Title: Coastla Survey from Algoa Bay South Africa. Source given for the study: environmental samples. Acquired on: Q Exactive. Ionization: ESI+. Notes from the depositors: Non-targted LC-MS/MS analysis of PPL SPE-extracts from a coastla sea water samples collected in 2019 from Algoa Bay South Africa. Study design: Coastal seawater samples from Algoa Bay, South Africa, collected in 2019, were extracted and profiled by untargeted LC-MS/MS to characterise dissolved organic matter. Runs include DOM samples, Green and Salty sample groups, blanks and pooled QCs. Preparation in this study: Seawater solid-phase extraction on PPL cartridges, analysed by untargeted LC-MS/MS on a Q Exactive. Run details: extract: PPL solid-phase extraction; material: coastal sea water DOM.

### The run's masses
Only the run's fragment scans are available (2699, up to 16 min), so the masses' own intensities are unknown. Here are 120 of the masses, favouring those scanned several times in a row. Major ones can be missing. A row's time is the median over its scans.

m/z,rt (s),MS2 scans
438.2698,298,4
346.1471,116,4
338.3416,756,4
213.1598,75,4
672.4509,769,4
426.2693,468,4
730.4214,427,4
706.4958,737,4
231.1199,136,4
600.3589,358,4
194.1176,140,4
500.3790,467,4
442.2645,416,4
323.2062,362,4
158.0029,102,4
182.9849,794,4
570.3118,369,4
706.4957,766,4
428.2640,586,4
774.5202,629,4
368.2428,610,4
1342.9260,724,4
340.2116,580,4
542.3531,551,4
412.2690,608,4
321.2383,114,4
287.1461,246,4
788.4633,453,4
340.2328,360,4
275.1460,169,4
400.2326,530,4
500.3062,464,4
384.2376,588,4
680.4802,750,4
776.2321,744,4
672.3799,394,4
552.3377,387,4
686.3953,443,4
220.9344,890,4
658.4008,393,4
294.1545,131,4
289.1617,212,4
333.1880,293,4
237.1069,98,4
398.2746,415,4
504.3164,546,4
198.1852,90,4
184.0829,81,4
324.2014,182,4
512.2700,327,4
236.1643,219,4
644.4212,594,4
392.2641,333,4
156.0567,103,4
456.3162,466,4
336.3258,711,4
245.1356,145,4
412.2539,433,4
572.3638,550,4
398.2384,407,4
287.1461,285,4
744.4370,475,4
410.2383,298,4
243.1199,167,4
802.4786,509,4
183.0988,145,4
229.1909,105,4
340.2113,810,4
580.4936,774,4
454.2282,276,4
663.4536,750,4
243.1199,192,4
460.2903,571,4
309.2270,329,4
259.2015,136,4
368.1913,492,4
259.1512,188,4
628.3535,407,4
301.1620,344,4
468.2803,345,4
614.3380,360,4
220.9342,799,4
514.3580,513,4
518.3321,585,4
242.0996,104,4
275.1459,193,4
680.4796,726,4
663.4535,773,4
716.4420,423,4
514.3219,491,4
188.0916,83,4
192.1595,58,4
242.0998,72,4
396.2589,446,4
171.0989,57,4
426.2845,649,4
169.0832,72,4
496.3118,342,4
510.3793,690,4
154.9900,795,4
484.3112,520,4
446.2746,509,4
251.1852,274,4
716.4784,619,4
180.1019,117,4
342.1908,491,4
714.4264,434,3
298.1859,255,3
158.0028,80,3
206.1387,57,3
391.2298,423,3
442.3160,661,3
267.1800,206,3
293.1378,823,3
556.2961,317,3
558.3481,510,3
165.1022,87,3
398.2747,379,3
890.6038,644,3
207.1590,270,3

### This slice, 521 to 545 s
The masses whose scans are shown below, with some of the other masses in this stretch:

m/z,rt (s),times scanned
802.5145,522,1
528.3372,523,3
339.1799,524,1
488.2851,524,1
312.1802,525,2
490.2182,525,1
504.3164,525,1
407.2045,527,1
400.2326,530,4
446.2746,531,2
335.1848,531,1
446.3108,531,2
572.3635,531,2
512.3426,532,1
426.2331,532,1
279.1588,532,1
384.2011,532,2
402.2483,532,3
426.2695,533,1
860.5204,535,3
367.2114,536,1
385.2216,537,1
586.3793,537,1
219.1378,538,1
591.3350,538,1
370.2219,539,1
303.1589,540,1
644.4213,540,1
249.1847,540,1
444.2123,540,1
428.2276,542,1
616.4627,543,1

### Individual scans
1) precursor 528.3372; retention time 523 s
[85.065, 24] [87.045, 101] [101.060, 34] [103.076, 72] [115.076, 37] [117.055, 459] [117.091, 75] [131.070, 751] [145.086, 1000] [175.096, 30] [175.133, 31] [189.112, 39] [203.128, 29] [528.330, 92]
Ion C24H50NO11+, likely [M+NH4]+ of C24H46O11; structure open. Estimated probability 0.93.
Assigned peaks: 145.086 C7H13O3+; 131.070 C6H11O3+; 117.091 C6H13O2+; 117.055 C5H9O3+; 103.076 C5H11O2+; 87.045 C4H7O2+
Chance of each structure for C24H46O11 [M+NH4]+: C=CCOCCOCCOCCOCCOCCOCCOCCOCCOCCC(=O)OCC 0.13; CCOC(=O)CCOCCOCCOCCOCCOCCOCCOCCOC1CCCCO1 0.12; none of these 0.75

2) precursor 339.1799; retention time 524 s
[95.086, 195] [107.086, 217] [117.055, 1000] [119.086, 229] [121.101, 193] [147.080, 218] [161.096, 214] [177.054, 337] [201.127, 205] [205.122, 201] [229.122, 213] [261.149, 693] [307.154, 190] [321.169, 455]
The ion is C18H27O6+. Estimated probability 0.96.
Assigned peaks: 307.154 C17H23O5+ (CH4O lost); 261.149 C16H21O3+ (C2H6O3 lost); 229.122 C15H17O2+; 205.122 C13H17O2+; 201.127 C14H17O+; 177.054 C10H9O3+; 161.096 C11H13O+; 147.080 C10H11O+; 121.101 C9H13+; 119.086 C9H11+; 117.055 C5H9O3+; 107.086 C8H11+; 95.086 C7H11+

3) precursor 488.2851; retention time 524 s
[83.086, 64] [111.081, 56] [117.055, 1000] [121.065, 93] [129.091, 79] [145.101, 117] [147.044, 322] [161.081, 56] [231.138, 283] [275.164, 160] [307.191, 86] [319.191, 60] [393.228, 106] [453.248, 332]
Ion C24H42NO9+, likely [M+NH4]+ of C24H38O9; structure open. Estimated probability 0.89.
Assigned peaks: 453.248 C24H37O8+ (H2O + NH3 lost); 393.228 C22H33O6+; 307.191 C18H27O4+; 231.138 C15H19O2+; 161.081 C7H13O4+; 147.044 C9H7O2+; 145.101 C11H13+; 129.091 C7H13O2+; 121.065 C8H9O+; 117.055 C5H9O3+; 111.081 C7H11O+; 83.086 C6H11+

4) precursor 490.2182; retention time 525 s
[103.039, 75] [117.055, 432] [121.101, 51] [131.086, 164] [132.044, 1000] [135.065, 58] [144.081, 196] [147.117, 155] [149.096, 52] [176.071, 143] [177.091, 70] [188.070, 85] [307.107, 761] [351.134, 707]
Small ions: 149.096 C10H13O+, 147.117 C11H15+, 144.081 C10H10N+, 135.065 C5H11O4+, 131.086 C10H11+, 121.101 C9H13+, 117.055 C5H9O3+, 103.039 C4H7O3+. Formula: undetermined. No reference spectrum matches.

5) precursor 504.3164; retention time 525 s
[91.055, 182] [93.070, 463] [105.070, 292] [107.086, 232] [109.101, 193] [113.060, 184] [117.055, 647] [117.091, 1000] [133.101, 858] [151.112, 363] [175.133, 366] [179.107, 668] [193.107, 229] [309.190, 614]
Ion C25H46NO9+, likely [M+NH4]+ of C25H42O9; structure open. Estimated probability 0.83.
Assigned peaks: 309.190 C14H29O7+; 193.107 C8H17O5+; 179.107 C11H15O2+; 175.133 C9H19O3+; 151.112 C10H15O+; 133.101 C10H13+; 117.091 C6H13O2+; 117.055 C5H9O3+; 113.060 C6H9O2+; 109.101 C8H13+; 107.086 C8H11+; 105.070 C8H9+; 93.070 C7H9+; 91.055 C7H7+

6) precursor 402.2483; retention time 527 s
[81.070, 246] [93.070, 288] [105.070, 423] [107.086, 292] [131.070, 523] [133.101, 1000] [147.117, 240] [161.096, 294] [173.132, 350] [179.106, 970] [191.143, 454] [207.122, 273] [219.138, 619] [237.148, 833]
Ion C20H36NO7+, likely [M+NH4]+ of C20H32O7; structure open. Estimated probability 0.96.
Assigned peaks: 237.148 C14H21O3+; 219.138 C14H19O2+; 207.122 C9H19O5+; 191.143 C13H19O+; 179.106 C11H15O2+; 173.132 C13H17+; 161.096 C11H13O+; 147.117 C11H15+; 133.101 C10H13+; 131.070 C6H11O3+; 107.086 C8H11+; 105.070 C8H9+; 93.070 C7H9+; 81.070 C6H9+

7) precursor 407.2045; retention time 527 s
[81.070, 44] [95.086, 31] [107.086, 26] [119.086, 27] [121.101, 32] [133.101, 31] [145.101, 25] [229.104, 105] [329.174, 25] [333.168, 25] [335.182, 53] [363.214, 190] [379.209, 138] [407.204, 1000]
Ion C20H32NaO7+, likely [M+Na]+ of C20H32O7; structure open. This ion alone may not settle the call. Estimated probability 0.90.
Assigned peaks: 407.204 precursor; 379.209 C19H32NaO6+ (CO lost); 363.214 C19H32NaO5+ (CO2 lost); 335.182 C17H28NaO5+ (C3H4O2 lost); 333.168 C17H26NaO5+ (C3H6O2 lost); 229.104 C9H18NaO5+; 145.101 C11H13+; 133.101 C10H13+; 121.101 C9H13+; 119.086 C9H11+; 107.086 C8H11+; 95.086 C7H11+; 81.070 C6H9+

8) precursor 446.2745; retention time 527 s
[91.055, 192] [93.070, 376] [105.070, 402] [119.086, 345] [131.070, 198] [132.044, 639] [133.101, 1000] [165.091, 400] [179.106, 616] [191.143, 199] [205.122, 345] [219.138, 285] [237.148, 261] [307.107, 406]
The ion is C22H40NO8+. Estimated probability 0.92.
Assigned peaks: 237.148 C14H21O3+; 219.138 C14H19O2+; 205.122 C13H17O2+; 191.143 C13H19O+; 179.106 C11H15O2+; 165.091 C10H13O2+; 133.101 C10H13+; 131.070 C6H11O3+; 119.086 C9H11+; 105.070 C8H9+; 93.070 C7H9+; 91.055 C7H7+

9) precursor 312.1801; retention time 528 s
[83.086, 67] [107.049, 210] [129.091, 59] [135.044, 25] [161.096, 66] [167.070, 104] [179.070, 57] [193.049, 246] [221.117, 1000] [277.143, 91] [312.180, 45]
Ion C16H26NO5+, likely [M+NH4]+ of C16H22O5; structure open. Estimated probability 0.99.
Assigned peaks: 312.180 precursor; 277.143 C16H21O4+ (H2O + NH3 lost); 221.117 C13H17O3+ (C3H9NO2 lost); 179.070 C10H11O3+; 167.070 C9H11O3+; 161.096 C11H13O+; 129.091 C7H13O2+; 107.049 C7H7O+; 83.086 C6H11+

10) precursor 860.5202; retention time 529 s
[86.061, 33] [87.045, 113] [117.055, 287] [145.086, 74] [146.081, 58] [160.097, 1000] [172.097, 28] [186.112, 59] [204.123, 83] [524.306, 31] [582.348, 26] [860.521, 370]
Small ions: 160.097 C7H14NO3+, 146.081 C6H12NO3+, 145.086 C7H13O3+, 117.055 C5H9O3+, 87.045 C4H7O2+. Formula: undetermined. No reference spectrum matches.

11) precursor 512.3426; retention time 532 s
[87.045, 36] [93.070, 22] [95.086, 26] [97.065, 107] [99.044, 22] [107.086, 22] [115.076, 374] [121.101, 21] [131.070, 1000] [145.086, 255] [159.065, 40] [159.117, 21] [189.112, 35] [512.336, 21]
Ion C24H50NO10+, likely [M+NH4]+ of C24H46O10; structure open. A better scan would help confirm this. Estimated probability 0.80.
Assigned peaks: 145.086 C7H13O3+; 131.070 C6H11O3+; 115.076 C6H11O2+; 97.065 C6H9O+

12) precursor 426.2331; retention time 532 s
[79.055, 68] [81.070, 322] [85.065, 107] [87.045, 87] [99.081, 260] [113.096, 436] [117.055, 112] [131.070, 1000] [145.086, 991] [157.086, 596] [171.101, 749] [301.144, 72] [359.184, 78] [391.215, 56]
Ranked ion formulas (unconfirmed): C18H36NO10+, score 0.87. If right, neutral C18H32O10, [M+NH4]+. If C18H36NO10+: fragments: 171.101 C9H15O3+, 157.086 C8H13O3+, 145.086 C7H13O3+, 131.070 C6H11O3+, 117.055 C5H9O3+, 113.096 C7H13O+, 99.081 C6H11O+, 87.045 C4H7O2+, 85.065 C5H9O+, 81.070 C6H9+, 79.055 C6H7+. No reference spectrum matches.

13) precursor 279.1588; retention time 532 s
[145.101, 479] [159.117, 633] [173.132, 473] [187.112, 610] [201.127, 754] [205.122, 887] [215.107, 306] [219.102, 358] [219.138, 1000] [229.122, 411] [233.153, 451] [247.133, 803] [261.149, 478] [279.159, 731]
The ion is C16H23O4+. Estimated probability 1.00.
Assigned peaks: 279.159 precursor; 261.149 C16H21O3+ (H2O lost); 247.133 C15H19O3+ (CH4O lost); 233.153 C15H21O2+ (CH2O2 lost); 229.122 C15H17O2+; 219.138 C14H19O2+ (C2H4O2 lost); 219.102 C13H15O3+ (C3H8O lost); 215.107 C14H15O2+; 205.122 C13H17O2+ (C3H6O2 lost); 201.127 C14H17O+ (C2H6O3 lost); 187.112 C13H15O+ (C3H8O3 lost); 173.132 C13H17+; 159.117 C12H15+; 145.101 C11H13+
Chance of each structure for C16H22O4 [M+H]+: C=CC1(C)CCC2C(C)C(=O)OC2C1=C(C)C(=O)OC 0.06; Alpiniaterpene A, C=C1CCC(C(C)C(=O)O)C2C=C(C(=O)OC)CCC12 0.04; none of these 0.90

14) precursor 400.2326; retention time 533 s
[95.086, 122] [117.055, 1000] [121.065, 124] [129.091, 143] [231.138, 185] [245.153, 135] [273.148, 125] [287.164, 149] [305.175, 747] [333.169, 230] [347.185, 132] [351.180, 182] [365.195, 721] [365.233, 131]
Ion C20H34NO7+, likely [M+NH4]+ of C20H30O7; structure open. Estimated probability 0.97.
Assigned peaks: 305.175 C18H25O4+; 287.164 C18H23O3+; 273.148 C17H21O3+; 129.091 C7H13O2+; 121.065 C8H9O+; 117.055 C5H9O3+; 95.086 C7H11+

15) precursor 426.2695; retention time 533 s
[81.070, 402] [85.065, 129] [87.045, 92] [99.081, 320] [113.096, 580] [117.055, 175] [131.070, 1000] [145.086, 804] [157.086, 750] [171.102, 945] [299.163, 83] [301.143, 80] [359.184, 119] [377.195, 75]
Ion formula probably C19H40NO9+. Estimated probability 0.54.
Assigned peaks: 171.102 C9H15O3+; 157.086 C8H13O3+; 145.086 C7H13O3+; 131.070 C6H11O3+; 117.055 C5H9O3+; 113.096 C7H13O+; 99.081 C6H11O+; 87.045 C4H7O2+; 85.065 C5H9O+; 81.070 C6H9+

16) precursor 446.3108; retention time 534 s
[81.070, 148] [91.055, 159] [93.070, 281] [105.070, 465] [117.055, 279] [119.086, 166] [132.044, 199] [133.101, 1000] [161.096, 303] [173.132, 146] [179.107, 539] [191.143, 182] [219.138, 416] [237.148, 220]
Ion formula probably C23H44NO7+. This ion alone may not settle the call. Estimated probability 0.76.
Assigned peaks: 237.148 C14H21O3+; 219.138 C14H19O2+; 191.143 C13H19O+; 179.107 C11H15O2+; 173.132 C13H17+; 161.096 C11H13O+; 133.101 C10H13+; 132.044 C8H6NO+; 119.086 C9H11+; 117.055 C5H9O3+; 105.070 C8H9+; 93.070 C7H9+; 91.055 C7H7+; 81.070 C6H9+

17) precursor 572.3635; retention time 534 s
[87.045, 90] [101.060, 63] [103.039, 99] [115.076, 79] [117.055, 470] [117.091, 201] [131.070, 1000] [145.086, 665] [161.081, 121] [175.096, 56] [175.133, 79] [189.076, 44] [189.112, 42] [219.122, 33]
Ion C26H54NO12+, likely [M+NH4]+ of C26H50O12; structure open. Estimated probability 0.97.
Assigned peaks: 189.112 C9H17O4+; 189.076 C8H13O5+; 175.133 C9H19O3+; 175.096 C8H15O4+; 161.081 C7H13O4+; 145.086 C7H13O3+; 131.070 C6H11O3+; 117.091 C6H13O2+; 117.055 C5H9O3+; 115.076 C6H11O2+; 103.039 C4H7O3+; 101.060 C5H9O2+; 87.045 C4H7O2+
Chance of each structure for C26H50O12 [M+NH4]+: C=CCOCCOCCOCCOCCOCCOCCOCCOCCOCCOCCC(=O)OCC 0.11; CCOC(=O)CCOCCOCCOCCOCCOCCOCCOCCOCCC(=O)OC(C)(C)C 0.05; none of these 0.84

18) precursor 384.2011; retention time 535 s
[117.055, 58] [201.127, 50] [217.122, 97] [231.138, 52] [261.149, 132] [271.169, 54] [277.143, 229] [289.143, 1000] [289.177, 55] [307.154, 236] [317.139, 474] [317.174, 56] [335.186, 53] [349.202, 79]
Ion C19H30NO7+, likely [M+NH4]+ of C19H26O7; structure open. Estimated probability 1.00.
Assigned peaks: 317.139 C18H21O5+; 307.154 C17H23O5+ (C2H7NO2 lost); 289.143 C17H21O4+; 277.143 C16H21O4+; 271.169 C18H23O2+; 261.149 C16H21O3+; 231.138 C15H19O2+; 217.122 C14H17O2+; 201.127 C14H17O+; 117.055 C5H9O3+

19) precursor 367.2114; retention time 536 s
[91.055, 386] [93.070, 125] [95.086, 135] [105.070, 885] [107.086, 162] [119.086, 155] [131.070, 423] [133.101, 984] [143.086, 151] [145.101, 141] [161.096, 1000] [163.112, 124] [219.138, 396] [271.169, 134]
Comes out with scan 6, and the two masses fit one molecule, C20H32O7, as [M+NH4]+ there and [M+H-H2O]+ here. So this ion is probably C20H31O6+.
Assigned peaks: 271.169 C18H23O2+; 219.138 C14H19O2+; 163.112 C11H15O+; 161.096 C11H13O+; 145.101 C11H13+; 143.086 C11H11+; 133.101 C10H13+; 131.070 C6H11O3+; 119.086 C9H11+; 107.086 C8H11+; 105.070 C8H9+; 95.086 C7H11+; 93.070 C7H9+; 91.055 C7H7+

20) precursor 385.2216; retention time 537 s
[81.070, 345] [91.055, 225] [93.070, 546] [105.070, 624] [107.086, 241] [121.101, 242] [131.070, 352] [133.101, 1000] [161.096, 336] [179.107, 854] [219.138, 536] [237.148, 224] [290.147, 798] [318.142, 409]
Comes out with scan 6, and the two masses fit one molecule, C20H32O7, as [M+NH4]+ there and [M+H]+ here. That would make the ion C20H33O7+.
Assigned peaks: 219.138 C14H19O2+; 179.107 C11H15O2+; 161.096 C11H13O+; 133.101 C10H13+; 131.070 C6H11O3+; 121.101 C9H13+; 107.086 C8H11+; 105.070 C8H9+; 93.070 C7H9+; 91.055 C7H7+; 81.070 C6H9+

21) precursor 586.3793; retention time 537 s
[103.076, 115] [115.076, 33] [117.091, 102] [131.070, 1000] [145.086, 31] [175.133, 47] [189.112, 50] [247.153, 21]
Ion C27H56NO12+, likely [M+NH4]+ of C27H52O12; structure open. Estimated probability 0.96.
Assigned peaks: 189.112 C9H17O4+; 175.133 C9H19O3+; 131.070 C6H11O3+; 117.091 C6H13O2+; 103.076 C5H11O2+

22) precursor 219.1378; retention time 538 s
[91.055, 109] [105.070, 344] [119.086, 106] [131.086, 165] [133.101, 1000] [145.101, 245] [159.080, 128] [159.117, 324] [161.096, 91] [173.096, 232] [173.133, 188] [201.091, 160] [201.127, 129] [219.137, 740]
The ion is C14H19O2+. Estimated probability 0.99.
Assigned peaks: 219.137 precursor; 201.127 C14H17O+ (H2O lost); 173.133 C13H17+ (CH2O2 lost); 173.096 C12H13O+ (C2H6O lost); 161.096 C11H13O+ (C3H6O lost); 159.117 C12H15+ (C2H4O2 lost); 159.080 C11H11O+ (C3H8O lost); 145.101 C11H13+ (C3H6O2 lost); 133.101 C10H13+ (C4H6O2 lost); 131.086 C10H11+ (C4H8O2 lost); 119.086 C9H11+; 105.070 C8H9+; 91.055 C7H7+

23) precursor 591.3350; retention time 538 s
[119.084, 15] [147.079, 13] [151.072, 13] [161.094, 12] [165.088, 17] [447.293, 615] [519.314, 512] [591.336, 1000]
Appears at about the same time as scan 21, and the two masses fit one molecule, C27H52O12, as [M+NH4]+ there and [M+Na]+ here. So this ion is probably C27H52NaO12+.
Assigned peaks: 591.336 precursor; 519.314 C24H48NaO10+ (C3H4O2 lost); 447.293 C21H44NaO8+

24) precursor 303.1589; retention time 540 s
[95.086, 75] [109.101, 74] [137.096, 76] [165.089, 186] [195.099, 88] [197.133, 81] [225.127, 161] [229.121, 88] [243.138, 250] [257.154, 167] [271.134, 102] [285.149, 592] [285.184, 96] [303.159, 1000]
Ion formula probably C18H23O4+. Estimated probability 0.82.
Assigned peaks: 303.159 precursor; 285.149 C18H21O3+ (H2O lost); 271.134 C17H19O3+ (CH4O lost); 257.154 C17H21O2+ (CH2O2 lost); 243.138 C16H19O2+ (C2H4O2 lost); 225.127 C16H17O+ (C2H6O3 lost); 197.133 C15H17+; 137.096 C9H13O+; 109.101 C8H13+; 95.086 C7H11+

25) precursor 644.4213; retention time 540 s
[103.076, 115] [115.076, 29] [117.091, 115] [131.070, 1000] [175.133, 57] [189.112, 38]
Ion C30H62NO13+, likely [M+NH4]+ of C30H58O13; structure open. Estimated probability 0.98. Class: Carboxylic acids and derivatives.
Assigned peaks: 175.133 C9H19O3+; 131.070 C6H11O3+; 117.091 C6H13O2+; 103.076 C5H11O2+

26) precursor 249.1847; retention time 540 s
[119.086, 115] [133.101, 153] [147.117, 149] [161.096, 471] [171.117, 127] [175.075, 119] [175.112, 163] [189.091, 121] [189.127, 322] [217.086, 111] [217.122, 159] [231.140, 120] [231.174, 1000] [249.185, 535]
Ion C16H25O2+, likely [M+H]+ of C16H24O2; structure open. Estimated probability 0.81.
Assigned peaks: 249.185 precursor; 231.174 C16H23O+ (H2O lost); 189.127 C13H17O+ (C3H8O lost); 175.112 C12H15O+ (C4H10O lost); 171.117 C13H15+; 161.096 C11H13O+ (C5H12O lost); 147.117 C11H15+; 133.101 C10H13+; 119.086 C9H11+

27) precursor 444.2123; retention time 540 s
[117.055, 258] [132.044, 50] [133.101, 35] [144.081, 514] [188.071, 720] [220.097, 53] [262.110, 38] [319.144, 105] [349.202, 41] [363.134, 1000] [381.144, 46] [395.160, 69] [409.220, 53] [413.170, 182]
Ion formula probably C23H30N3O6+. Estimated probability 0.56.
Assigned peaks: 413.170 C22H25N2O6+ (CH5N lost); 395.160 C22H23N2O5+; 363.134 C21H19N2O4+; 349.202 C20H29O5+ (C3HN3O lost); 319.144 C20H19N2O2+; 220.097 C12H14NO3+; 188.071 C11H10NO2+; 144.081 C10H10N+; 132.044 C8H6NO+; 117.055 C5H9O3+

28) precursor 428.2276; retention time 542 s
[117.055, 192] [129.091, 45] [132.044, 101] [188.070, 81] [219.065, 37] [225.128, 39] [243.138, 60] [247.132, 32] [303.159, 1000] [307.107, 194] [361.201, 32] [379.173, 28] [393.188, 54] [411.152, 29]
Ion formula probably C21H34NO8+. This spectrum alone may not be enough to confirm it. Estimated probability 0.54.
Assigned peaks: 303.159 C18H23O4+; 188.070 C11H10NO2+; 129.091 C7H13O2+; 117.055 C5H9O3+

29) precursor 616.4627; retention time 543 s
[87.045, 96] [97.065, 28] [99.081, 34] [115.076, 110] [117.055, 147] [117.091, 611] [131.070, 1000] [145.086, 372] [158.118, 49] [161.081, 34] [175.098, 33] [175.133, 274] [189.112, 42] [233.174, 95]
[M+NH4]+ of C30H62O11; best candidate, uncertain: PPG (10), CC(O)COC(C)COC(C)COC(C)COC(C)COC(C)COC(C)COC(C)COC(C)COC(C)CO. Estimated probability 0.54.
Assigned peaks: 233.174 C12H25O4+; 189.112 C9H17O4+; 175.133 C9H19O3+; 158.118 C8H16NO2+; 145.086 C7H13O3+; 131.070 C6H11O3+; 117.091 C6H13O2+; 117.055 C5H9O3+; 115.076 C6H11O2+; 87.045 C4H7O2+
Chance of each structure for C30H62O11 [M+NH4]+: PPG (10), CC(O)COC(C)COC(C)COC(C)COC(C)COC(C)COC(C)COC(C)COC(C)COC(C)CO 0.54; none of these 0.46

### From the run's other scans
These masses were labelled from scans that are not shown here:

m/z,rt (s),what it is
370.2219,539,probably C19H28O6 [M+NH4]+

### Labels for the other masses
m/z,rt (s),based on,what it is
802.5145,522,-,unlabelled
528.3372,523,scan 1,probably C24H46O11 [M+NH4]+
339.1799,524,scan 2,C18H27O6+
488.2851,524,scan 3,probably C24H38O9 [M+NH4]+
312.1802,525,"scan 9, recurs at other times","probably C16H22O5 [M+NH4]+ (perhaps background, or a peak's tail)"
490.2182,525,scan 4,unlabelled
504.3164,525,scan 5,probably C25H42O9 [M+NH4]+
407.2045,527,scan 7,probably C20H32O7 [M+Na]+
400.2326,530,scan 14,probably C20H30O7 [M+NH4]+
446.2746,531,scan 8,C22H40NO8+
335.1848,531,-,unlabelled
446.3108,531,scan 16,tentatively C23H44NO7+
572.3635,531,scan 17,probably C26H50O12 [M+NH4]+
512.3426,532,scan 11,probably C24H46O10 [M+NH4]+
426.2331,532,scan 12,unlabelled
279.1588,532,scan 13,C16H23O4+
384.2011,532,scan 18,probably C19H26O7 [M+NH4]+
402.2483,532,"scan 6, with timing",probably [M+NH4]+ of the molecule that gives 385.2216 (C20H32O7)
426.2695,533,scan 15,tentatively C19H40NO9+
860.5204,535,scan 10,unlabelled
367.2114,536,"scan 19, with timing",probably [M+H-H2O]+ of the molecule that gives 385.2216 (C20H32O7)
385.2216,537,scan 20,probably C20H32O7 [M+H]+
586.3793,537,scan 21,probably C27H52O12 [M+NH4]+
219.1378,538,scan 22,C14H19O2+
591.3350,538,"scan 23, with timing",probably [M+Na]+ of the molecule that gives 586.3793 (C27H52O12)
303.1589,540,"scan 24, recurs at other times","tentatively C18H23O4+ (perhaps background, or a peak's tail)"
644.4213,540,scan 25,probably C30H58O13 [M+NH4]+
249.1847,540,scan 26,probably C16H24O2 [M+H]+
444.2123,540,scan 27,tentatively C23H30N3O6+
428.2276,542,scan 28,tentatively C21H34NO8+
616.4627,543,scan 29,"tentatively PPG (10), C30H62O11 [M+NH4]+, usually a lab contaminant"

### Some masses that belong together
- At 537 s, 3 masses probably come from one molecule, C20H32O7: 385.2216 [M+H]+, 402.2483 [M+NH4]+ and 367.2114 [M+H-H2O]+.
- At 537 s, 2 masses probably come from one molecule, C27H52O12: 586.3793 [M+NH4]+ and 591.3350 [M+Na]+.